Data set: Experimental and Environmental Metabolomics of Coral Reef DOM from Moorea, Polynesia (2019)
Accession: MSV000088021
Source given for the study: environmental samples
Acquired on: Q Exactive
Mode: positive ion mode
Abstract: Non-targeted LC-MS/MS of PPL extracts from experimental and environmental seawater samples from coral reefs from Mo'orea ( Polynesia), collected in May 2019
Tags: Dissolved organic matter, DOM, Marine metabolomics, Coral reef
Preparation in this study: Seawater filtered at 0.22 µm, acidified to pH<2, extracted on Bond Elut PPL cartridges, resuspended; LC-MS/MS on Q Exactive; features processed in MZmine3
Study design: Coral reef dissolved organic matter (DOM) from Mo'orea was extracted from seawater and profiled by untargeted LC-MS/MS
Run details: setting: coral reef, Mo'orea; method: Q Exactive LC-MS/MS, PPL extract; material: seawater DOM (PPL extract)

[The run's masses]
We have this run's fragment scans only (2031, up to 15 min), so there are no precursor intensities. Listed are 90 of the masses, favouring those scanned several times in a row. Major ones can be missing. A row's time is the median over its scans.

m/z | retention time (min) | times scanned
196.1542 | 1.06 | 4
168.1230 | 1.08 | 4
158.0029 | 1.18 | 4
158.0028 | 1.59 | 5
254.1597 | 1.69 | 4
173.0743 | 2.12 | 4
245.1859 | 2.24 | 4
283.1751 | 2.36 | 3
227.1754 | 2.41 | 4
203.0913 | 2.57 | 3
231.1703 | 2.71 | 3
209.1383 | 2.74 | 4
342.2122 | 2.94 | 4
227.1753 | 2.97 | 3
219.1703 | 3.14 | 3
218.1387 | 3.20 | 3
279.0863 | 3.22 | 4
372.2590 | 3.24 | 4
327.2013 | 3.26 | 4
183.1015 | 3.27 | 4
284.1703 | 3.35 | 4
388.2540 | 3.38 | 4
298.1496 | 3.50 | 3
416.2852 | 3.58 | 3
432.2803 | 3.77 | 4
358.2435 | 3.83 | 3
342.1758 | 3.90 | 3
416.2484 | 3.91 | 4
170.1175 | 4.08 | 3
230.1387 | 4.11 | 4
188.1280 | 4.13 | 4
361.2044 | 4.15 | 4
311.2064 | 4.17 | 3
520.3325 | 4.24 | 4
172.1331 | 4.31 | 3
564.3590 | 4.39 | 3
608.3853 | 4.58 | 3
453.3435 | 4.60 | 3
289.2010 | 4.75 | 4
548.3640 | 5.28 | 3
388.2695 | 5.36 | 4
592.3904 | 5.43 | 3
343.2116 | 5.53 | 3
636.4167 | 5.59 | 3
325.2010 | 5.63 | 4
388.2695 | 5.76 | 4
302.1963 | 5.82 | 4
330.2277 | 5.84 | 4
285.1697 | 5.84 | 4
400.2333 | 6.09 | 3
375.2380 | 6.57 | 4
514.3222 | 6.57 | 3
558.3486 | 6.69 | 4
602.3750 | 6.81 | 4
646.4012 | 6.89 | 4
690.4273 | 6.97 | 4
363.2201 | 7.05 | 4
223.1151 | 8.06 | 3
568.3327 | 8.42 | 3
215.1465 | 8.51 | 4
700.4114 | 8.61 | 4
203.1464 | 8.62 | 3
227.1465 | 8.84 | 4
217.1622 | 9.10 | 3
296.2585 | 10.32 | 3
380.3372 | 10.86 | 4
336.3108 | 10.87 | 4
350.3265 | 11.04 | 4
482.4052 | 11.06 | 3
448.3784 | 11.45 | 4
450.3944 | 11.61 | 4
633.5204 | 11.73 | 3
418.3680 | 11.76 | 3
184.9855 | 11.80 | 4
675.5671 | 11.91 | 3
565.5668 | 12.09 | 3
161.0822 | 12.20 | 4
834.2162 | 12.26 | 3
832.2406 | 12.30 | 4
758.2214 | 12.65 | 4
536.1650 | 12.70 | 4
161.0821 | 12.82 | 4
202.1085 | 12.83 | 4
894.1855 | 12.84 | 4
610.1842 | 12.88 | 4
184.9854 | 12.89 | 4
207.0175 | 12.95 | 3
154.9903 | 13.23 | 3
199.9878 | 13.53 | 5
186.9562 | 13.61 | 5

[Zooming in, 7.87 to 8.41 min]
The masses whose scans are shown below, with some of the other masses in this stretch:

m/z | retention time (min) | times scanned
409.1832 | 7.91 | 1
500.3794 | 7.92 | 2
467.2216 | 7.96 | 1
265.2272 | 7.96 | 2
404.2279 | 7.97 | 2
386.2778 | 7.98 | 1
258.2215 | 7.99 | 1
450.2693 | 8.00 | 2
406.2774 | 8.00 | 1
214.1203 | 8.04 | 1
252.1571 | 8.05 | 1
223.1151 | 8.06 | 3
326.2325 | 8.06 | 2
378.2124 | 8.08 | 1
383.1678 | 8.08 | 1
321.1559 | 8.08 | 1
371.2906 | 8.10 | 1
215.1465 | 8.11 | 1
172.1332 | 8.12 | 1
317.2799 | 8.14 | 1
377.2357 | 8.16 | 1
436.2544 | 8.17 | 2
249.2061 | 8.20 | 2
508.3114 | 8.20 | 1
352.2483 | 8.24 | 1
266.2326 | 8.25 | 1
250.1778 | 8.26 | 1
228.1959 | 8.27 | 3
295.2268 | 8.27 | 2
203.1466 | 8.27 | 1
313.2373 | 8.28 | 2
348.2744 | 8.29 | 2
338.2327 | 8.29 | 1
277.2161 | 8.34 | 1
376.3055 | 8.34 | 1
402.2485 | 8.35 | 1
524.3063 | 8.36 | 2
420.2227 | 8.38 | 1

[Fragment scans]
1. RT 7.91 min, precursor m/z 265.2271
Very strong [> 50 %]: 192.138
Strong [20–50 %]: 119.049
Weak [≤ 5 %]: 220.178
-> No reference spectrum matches. Ranked ion formulas (unconfirmed): C16H29N2O+, score 0.77. If right, neutral C16H28N2O, [M+H]+. Assuming C16H29N2O+: peaks explained: 192.138 C12H18NO+, 119.049 C8H7O+.

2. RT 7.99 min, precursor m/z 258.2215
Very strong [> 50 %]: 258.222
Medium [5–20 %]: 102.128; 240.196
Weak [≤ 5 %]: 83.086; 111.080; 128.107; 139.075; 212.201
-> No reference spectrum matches. No confident formula. By mass alone: 102.128 C6H16N+.

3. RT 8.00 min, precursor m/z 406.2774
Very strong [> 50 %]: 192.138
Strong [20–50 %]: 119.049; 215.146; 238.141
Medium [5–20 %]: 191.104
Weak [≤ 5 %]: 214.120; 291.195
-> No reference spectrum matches. Ranked ion formulas (unconfirmed): C24H40NO2S+, score 0.66. If right, neutral C24H39NO2S, [M+H]+. Assuming C24H40NO2S+: assigned product ions: 215.146 C12H23OS+, 192.138 C12H18NO+, 119.049 C8H7O+.

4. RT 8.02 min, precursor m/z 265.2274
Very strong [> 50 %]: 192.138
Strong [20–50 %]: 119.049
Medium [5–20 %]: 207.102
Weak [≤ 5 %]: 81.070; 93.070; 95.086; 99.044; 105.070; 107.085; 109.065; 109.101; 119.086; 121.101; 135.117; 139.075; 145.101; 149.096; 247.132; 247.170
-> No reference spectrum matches. Ranked ion formulas (unconfirmed): C16H29N2O+, score 0.59. If right, neutral C16H28N2O, [M+H]+. Assuming C16H29N2O+: assigned ions: 192.138 C12H18NO+, 119.049 C8H7O+, 95.086 C7H11+, 81.070 C6H9+.

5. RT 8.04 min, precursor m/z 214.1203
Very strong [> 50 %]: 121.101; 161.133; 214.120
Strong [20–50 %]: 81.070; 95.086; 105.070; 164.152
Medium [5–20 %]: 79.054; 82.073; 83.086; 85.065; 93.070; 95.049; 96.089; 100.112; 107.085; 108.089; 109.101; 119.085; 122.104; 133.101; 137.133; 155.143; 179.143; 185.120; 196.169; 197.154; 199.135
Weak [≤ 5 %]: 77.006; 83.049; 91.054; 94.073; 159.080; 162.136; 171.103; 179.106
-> Ion formula probably C12H17NNaO+.
Peak assignments:
  79.054 C6H7+
  81.070 C6H9+
  83.049 C5H7O+
  83.086 C6H11+
  85.065 C5H9O+
  91.054 C7H7+
  93.070 C7H9+
  95.049 C6H7O+
  95.086 C7H11+
  100.112 C6H14N+
  105.070 C8H9+
  107.085 C8H11+
  109.101 C8H13+
  119.085 C9H11+
  121.101 C9H13+
  133.101 C10H13+
  137.133 C10H17+
  159.080 C11H11O+
  161.133 C12H17+
  214.120 C12H17NNaO+ (precursor)

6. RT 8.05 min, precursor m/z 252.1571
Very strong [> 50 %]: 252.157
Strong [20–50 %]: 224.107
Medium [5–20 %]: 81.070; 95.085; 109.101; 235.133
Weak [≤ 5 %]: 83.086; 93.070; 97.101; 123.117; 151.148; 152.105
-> Ion formula probably C12H23NNaO3+. A better scan would help confirm this.

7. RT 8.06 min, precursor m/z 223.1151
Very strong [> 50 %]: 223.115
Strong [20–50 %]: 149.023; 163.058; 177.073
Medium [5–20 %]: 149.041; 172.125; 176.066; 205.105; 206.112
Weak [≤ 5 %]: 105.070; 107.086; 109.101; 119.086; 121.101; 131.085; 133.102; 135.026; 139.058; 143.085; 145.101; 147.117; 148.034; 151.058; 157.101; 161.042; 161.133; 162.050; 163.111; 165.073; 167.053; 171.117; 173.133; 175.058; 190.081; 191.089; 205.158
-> Ion C13H19OS+, likely [M+H]+ of C13H18OS; structure open.
Peak assignments:
  107.086 C8H11+
  135.026 C8H7S+
  139.058 C8H11S+
  147.117 C11H15+
  149.041 C9H9S+
  151.058 C9H11S+
  157.101 C12H13+
  161.042 C10H9S+
  162.050 C10H10S+•
  163.058 C10H11S+
  165.073 C10H13S+
  167.053 C9H11OS+
  172.125 C13H16+•
  173.133 C13H17+
  176.066 C11H12S+•
  177.073 C11H13S+
  190.081 C12H14S+•
  191.089 C12H15S+
  205.105 C13H17S+
  206.112 C13H18S+•
  223.115 C13H19OS+ (precursor)

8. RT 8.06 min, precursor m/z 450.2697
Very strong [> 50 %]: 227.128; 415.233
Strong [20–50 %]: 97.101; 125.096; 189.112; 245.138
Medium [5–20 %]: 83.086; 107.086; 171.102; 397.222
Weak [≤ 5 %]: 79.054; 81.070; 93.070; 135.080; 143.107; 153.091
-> Ion formula probably C21H40NO9+.
Peak assignments:
  83.086 C6H11+
  97.101 C7H13+
  107.086 C8H11+
  125.096 C8H13O+
  135.080 C9H11O+
  153.091 C9H13O2+
  171.102 C9H15O3+
  189.112 C9H17O4+
  227.128 C12H19O4+
  245.138 C12H21O5+
  397.222 C21H33O7+
  415.233 C21H35O8+

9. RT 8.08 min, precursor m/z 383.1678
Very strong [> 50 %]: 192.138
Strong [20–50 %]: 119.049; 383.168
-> Composition C17H28NaO8+; not identified further. This ion alone may not settle the call. Much of the strong signal is not assigned to this ion.

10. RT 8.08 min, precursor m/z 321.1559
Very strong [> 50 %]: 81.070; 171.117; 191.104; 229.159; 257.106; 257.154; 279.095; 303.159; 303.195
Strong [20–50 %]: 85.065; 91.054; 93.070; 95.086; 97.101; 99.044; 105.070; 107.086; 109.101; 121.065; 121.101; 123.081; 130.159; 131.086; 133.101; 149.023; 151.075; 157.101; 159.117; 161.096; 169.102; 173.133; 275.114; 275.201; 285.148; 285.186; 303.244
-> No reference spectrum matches. No confident formula. Precursor loses C2H6O to 275.114. By mass alone: 173.133 C13H17+, 171.117 C13H15+, 169.102 C13H13+, 159.117 C12H15+, 151.075 C9H11O2+, 133.101 C10H13+, 131.086 C10H11+, 130.159 C8H20N+, 123.081 C8H11O+, 121.101 C9H13+, 121.065 C8H9O+, 109.101 C8H13+, 107.086 C8H11+, 105.070 C8H9+, 99.044 C5H7O2+, 97.101 C7H13+, 95.086 C7H11+, 93.070 C7H9+, 91.054 C7H7+, 85.065 C5H9O+, 81.070 C6H9+. Commonly read as 91.054 (benzyl or tropylium), though other structures fit.

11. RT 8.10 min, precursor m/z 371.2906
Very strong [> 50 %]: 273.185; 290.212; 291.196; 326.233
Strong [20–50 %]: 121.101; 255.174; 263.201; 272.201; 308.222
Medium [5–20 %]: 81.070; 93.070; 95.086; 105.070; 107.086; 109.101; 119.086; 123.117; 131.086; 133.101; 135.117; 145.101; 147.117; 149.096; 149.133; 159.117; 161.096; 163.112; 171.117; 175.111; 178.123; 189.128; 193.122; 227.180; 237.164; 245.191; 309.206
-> Composition C20H39N2O4+; not identified further. A better scan would help confirm this.
Peak assignments:
  81.070 C6H9+
  93.070 C7H9+
  95.086 C7H11+
  105.070 C8H9+
  107.086 C8H11+
  109.101 C8H13+
  119.086 C9H11+
  121.101 C9H13+
  123.117 C9H15+
  131.086 C10H11+
  133.101 C10H13+
  135.117 C10H15+
  145.101 C11H13+
  147.117 C11H15+
  149.096 C10H13O+
  149.133 C11H17+
  159.117 C12H15+
  161.096 C11H13O+
  163.112 C11H15O+
  171.117 C13H15+
  175.111 C12H15O+
  178.123 C11H16NO+
  189.128 C13H17O+
  193.122 C12H17O2+
  227.180 C17H23+
  245.191 C17H25O+
  263.201 C17H27O2+
  272.201 C18H26NO+
  290.212 C18H28NO2+
  308.222 C18H30NO3+
  326.233 C18H32NO4+

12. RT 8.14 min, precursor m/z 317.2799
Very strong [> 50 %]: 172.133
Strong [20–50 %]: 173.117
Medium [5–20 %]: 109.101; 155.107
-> Ion formula probably C17H37N2O3+. This ion alone may not settle the call.
Peak assignments:
  109.101 C8H13+
  155.107 C9H15O2+
  172.133 C9H18NO2+
  173.117 C9H17O3+

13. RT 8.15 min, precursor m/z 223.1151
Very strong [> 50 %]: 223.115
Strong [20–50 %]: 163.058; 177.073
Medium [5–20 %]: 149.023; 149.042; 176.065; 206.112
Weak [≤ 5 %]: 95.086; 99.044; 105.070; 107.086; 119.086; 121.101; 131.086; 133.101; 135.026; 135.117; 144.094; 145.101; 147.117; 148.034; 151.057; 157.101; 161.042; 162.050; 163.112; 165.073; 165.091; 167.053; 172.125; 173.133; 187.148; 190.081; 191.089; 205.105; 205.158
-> Ion C13H19OS+, likely [M+H]+ of C13H18OS; structure open.
Peak assignments:
  107.086 C8H11+
  119.086 C9H11+
  121.101 C9H13+
  135.026 C8H7S+
  145.101 C11H13+
  147.117 C11H15+
  149.042 C9H9S+
  151.057 C9H11S+
  157.101 C12H13+
  161.042 C10H9S+
  162.050 C10H10S+•
  163.058 C10H11S+
  163.112 C11H15O+
  165.073 C10H13S+
  167.053 C9H11OS+
  172.125 C13H16+•
  173.133 C13H17+
  176.065 C11H12S+•
  177.073 C11H13S+
  190.081 C12H14S+•
  191.089 C12H15S+
  205.105 C13H17S+
  206.112 C13H18S+•
  223.115 C13H19OS+ (precursor)

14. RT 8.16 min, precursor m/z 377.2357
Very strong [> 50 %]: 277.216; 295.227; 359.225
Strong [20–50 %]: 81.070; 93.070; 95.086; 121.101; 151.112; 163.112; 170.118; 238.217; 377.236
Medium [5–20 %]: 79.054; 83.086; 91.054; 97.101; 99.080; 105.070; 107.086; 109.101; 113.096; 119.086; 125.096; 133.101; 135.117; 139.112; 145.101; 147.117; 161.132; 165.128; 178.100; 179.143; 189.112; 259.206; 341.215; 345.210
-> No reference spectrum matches. No confident formula. Precursor loses H2O to 359.225, CH4O to 345.210. By mass alone: 170.118 C9H16NO2+, 165.128 C11H17O+, 163.112 C11H15O+, 161.132 C12H17+, 151.112 C10H15O+, 147.117 C11H15+, 145.101 C11H13+, 139.112 C9H15O+, 135.117 C10H15+, 133.101 C10H13+, 125.096 C8H13O+, 121.101 C9H13+, 119.086 C9H11+, 113.096 C7H13O+, 109.101 C8H13+, 107.086 C8H11+, 105.070 C8H9+, 99.080 C6H11O+, 97.101 C7H13+, 95.086 C7H11+, 93.070 C7H9+, 91.054 C7H7+, 83.086 C6H11+, 81.070 C6H9+, 79.054 C6H7+.

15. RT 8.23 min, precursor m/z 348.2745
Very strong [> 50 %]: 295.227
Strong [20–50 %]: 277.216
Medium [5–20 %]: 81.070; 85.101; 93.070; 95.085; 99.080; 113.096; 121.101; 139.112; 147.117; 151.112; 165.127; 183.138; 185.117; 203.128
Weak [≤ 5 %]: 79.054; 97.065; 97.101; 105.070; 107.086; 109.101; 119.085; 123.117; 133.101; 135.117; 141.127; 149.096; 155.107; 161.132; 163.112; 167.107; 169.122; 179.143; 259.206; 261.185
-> Tentatively the lipid FA 18:1;O3 (C18H34O5, [M+NH4]+).
Peak assignments:
  81.070 C6H9+
  85.101 C6H13+
  93.070 C7H9+
  95.085 C7H11+
  99.080 C6H11O+
  107.086 C8H11+
  113.096 C7H13O+
  121.101 C9H13+
  139.112 C9H15O+
  147.117 C11H15+
  151.112 C10H15O+
  155.107 C9H15O2+
  165.127 C11H17O+
  183.138 C11H19O2+
  185.117 C10H17O3+
  203.128 C10H19O4+
  277.216 C18H29O2+
  295.227 C18H31O3+

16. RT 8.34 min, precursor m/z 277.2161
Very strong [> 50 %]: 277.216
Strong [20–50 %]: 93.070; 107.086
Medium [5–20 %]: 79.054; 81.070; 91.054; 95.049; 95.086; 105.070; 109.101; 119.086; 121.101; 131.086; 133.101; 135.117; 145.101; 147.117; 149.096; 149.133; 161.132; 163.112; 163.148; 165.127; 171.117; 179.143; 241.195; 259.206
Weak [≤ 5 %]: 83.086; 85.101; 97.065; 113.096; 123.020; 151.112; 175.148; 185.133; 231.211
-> Composition C18H29O2+; not identified further.
Peak assignments:
  79.054 C6H7+
  81.070 C6H9+
  83.086 C6H11+
  85.101 C6H13+
  91.054 C7H7+
  93.070 C7H9+
  95.049 C6H7O+
  95.086 C7H11+
  97.065 C6H9O+
  105.070 C8H9+
  107.086 C8H11+
  109.101 C8H13+
  113.096 C7H13O+
  119.086 C9H11+
  121.101 C9H13+
  131.086 C10H11+
  133.101 C10H13+
  135.117 C10H15+
  145.101 C11H13+
  147.117 C11H15+
  149.096 C10H13O+
  149.133 C11H17+
  151.112 C10H15O+
  161.132 C12H17+
  163.112 C11H15O+
  163.148 C12H19+
  165.127 C11H17O+
  175.148 C13H19+
  179.143 C12H19O+
  231.211 C17H27+
  241.195 C18H25+
  259.206 C18H27O+
  277.216 C18H29O2+ (precursor)

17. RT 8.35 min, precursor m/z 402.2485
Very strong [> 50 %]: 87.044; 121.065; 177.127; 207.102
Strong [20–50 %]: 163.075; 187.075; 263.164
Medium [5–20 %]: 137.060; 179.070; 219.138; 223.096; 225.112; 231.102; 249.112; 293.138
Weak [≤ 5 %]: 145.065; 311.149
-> Ion C20H36NO7+, likely [M+NH4]+ of C20H32O7; structure open.
Peak assignments:
  87.044 C4H7O2+
  121.065 C8H9O+
  137.060 C8H9O2+
  145.065 C10H9O+
  163.075 C10H11O2+
  177.127 C12H17O+
  179.070 C10H11O3+
  187.075 C12H11O2+
  207.102 C12H15O3+
  219.138 C14H19O2+
  225.112 C12H17O4+

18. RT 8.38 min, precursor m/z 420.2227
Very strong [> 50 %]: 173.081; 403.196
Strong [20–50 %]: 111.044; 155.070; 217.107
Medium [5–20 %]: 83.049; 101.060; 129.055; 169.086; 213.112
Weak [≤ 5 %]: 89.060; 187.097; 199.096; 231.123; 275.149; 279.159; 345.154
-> Ion C19H34NO9+, likely [M+NH4]+ of C19H30O9; structure open.
Peak assignments:
  83.049 C5H7O+
  101.060 C5H9O2+
  111.044 C6H7O2+
  129.055 C6H9O3+
  155.070 C8H11O3+
  169.086 C9H13O3+
  173.081 C8H13O4+
  213.112 C11H17O4+
  217.107 C10H17O5+
  403.196 C19H31O9+

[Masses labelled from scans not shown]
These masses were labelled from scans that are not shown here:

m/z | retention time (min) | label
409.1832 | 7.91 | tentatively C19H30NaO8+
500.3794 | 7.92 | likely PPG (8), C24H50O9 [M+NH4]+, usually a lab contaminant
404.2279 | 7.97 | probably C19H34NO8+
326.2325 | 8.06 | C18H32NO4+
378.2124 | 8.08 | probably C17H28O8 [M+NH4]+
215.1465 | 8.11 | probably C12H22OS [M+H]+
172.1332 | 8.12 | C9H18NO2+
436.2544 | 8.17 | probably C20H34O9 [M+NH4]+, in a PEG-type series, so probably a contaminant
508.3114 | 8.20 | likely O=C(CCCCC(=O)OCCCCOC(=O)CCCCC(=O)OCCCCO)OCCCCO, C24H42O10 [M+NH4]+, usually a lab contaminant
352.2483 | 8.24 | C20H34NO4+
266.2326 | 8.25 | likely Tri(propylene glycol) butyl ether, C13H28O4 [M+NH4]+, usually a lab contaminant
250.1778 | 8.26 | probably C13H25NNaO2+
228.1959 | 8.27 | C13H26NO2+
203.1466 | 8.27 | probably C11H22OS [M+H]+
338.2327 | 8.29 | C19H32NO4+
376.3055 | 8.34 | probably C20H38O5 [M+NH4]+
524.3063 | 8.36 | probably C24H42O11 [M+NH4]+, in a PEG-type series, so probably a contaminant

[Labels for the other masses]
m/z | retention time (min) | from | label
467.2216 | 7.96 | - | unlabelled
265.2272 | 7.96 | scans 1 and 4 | unlabelled
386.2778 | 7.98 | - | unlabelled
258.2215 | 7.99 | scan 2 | unlabelled
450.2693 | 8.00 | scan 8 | tentatively C21H40NO9+
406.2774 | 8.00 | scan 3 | unlabelled
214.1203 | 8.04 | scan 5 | tentatively C12H17NNaO+
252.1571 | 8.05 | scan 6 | tentatively C12H23NNaO3+
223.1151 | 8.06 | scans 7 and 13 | probably C13H18OS [M+H]+
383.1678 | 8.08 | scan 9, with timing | probably [M+Na]+ of the molecule that gives 378.2124 (C17H28O8)
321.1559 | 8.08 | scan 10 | unlabelled
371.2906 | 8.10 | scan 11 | probably C20H39N2O4+
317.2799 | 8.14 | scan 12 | tentatively C17H37N2O3+
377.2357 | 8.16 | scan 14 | unlabelled
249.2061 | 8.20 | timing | probably [M+H]+ of the molecule that gives 266.2326 (likely Tri(propylene glycol) butyl ether), usually a lab contaminant
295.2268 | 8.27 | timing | probably [M+H-2H2O]+ of the molecule that gives 348.2744 (tentatively FA 18:1;O3)
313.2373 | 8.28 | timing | probably [M+H-H2O]+ of the molecule that gives 348.2744 (tentatively FA 18:1;O3)
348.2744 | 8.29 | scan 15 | tentatively FA 18:1;O3, C18H34O5 [M+NH4]+
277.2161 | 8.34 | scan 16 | C18H29O2+
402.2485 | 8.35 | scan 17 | probably C20H32O7 [M+NH4]+
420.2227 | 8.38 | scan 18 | probably C19H30O9 [M+NH4]+

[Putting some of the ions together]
- At 8.08 min, 2 masses probably come from one molecule, C17H28O8: 378.2124 [M+NH4]+ and 383.1678 [M+Na]+.
- At 8.25 min, 2 masses probably come from one molecule, likely Tri(propylene glycol) butyl ether (C13H28O4), usually a lab contaminant: 266.2326 [M+NH4]+ and 249.2061 [M+H]+.
- At 8.29 min, 3 masses probably come from one molecule, tentatively FA 18:1;O3 (C18H34O5): 348.2744 [M+NH4]+, 313.2373 [M+H-H2O]+ and 295.2268 [M+H-2H2O]+.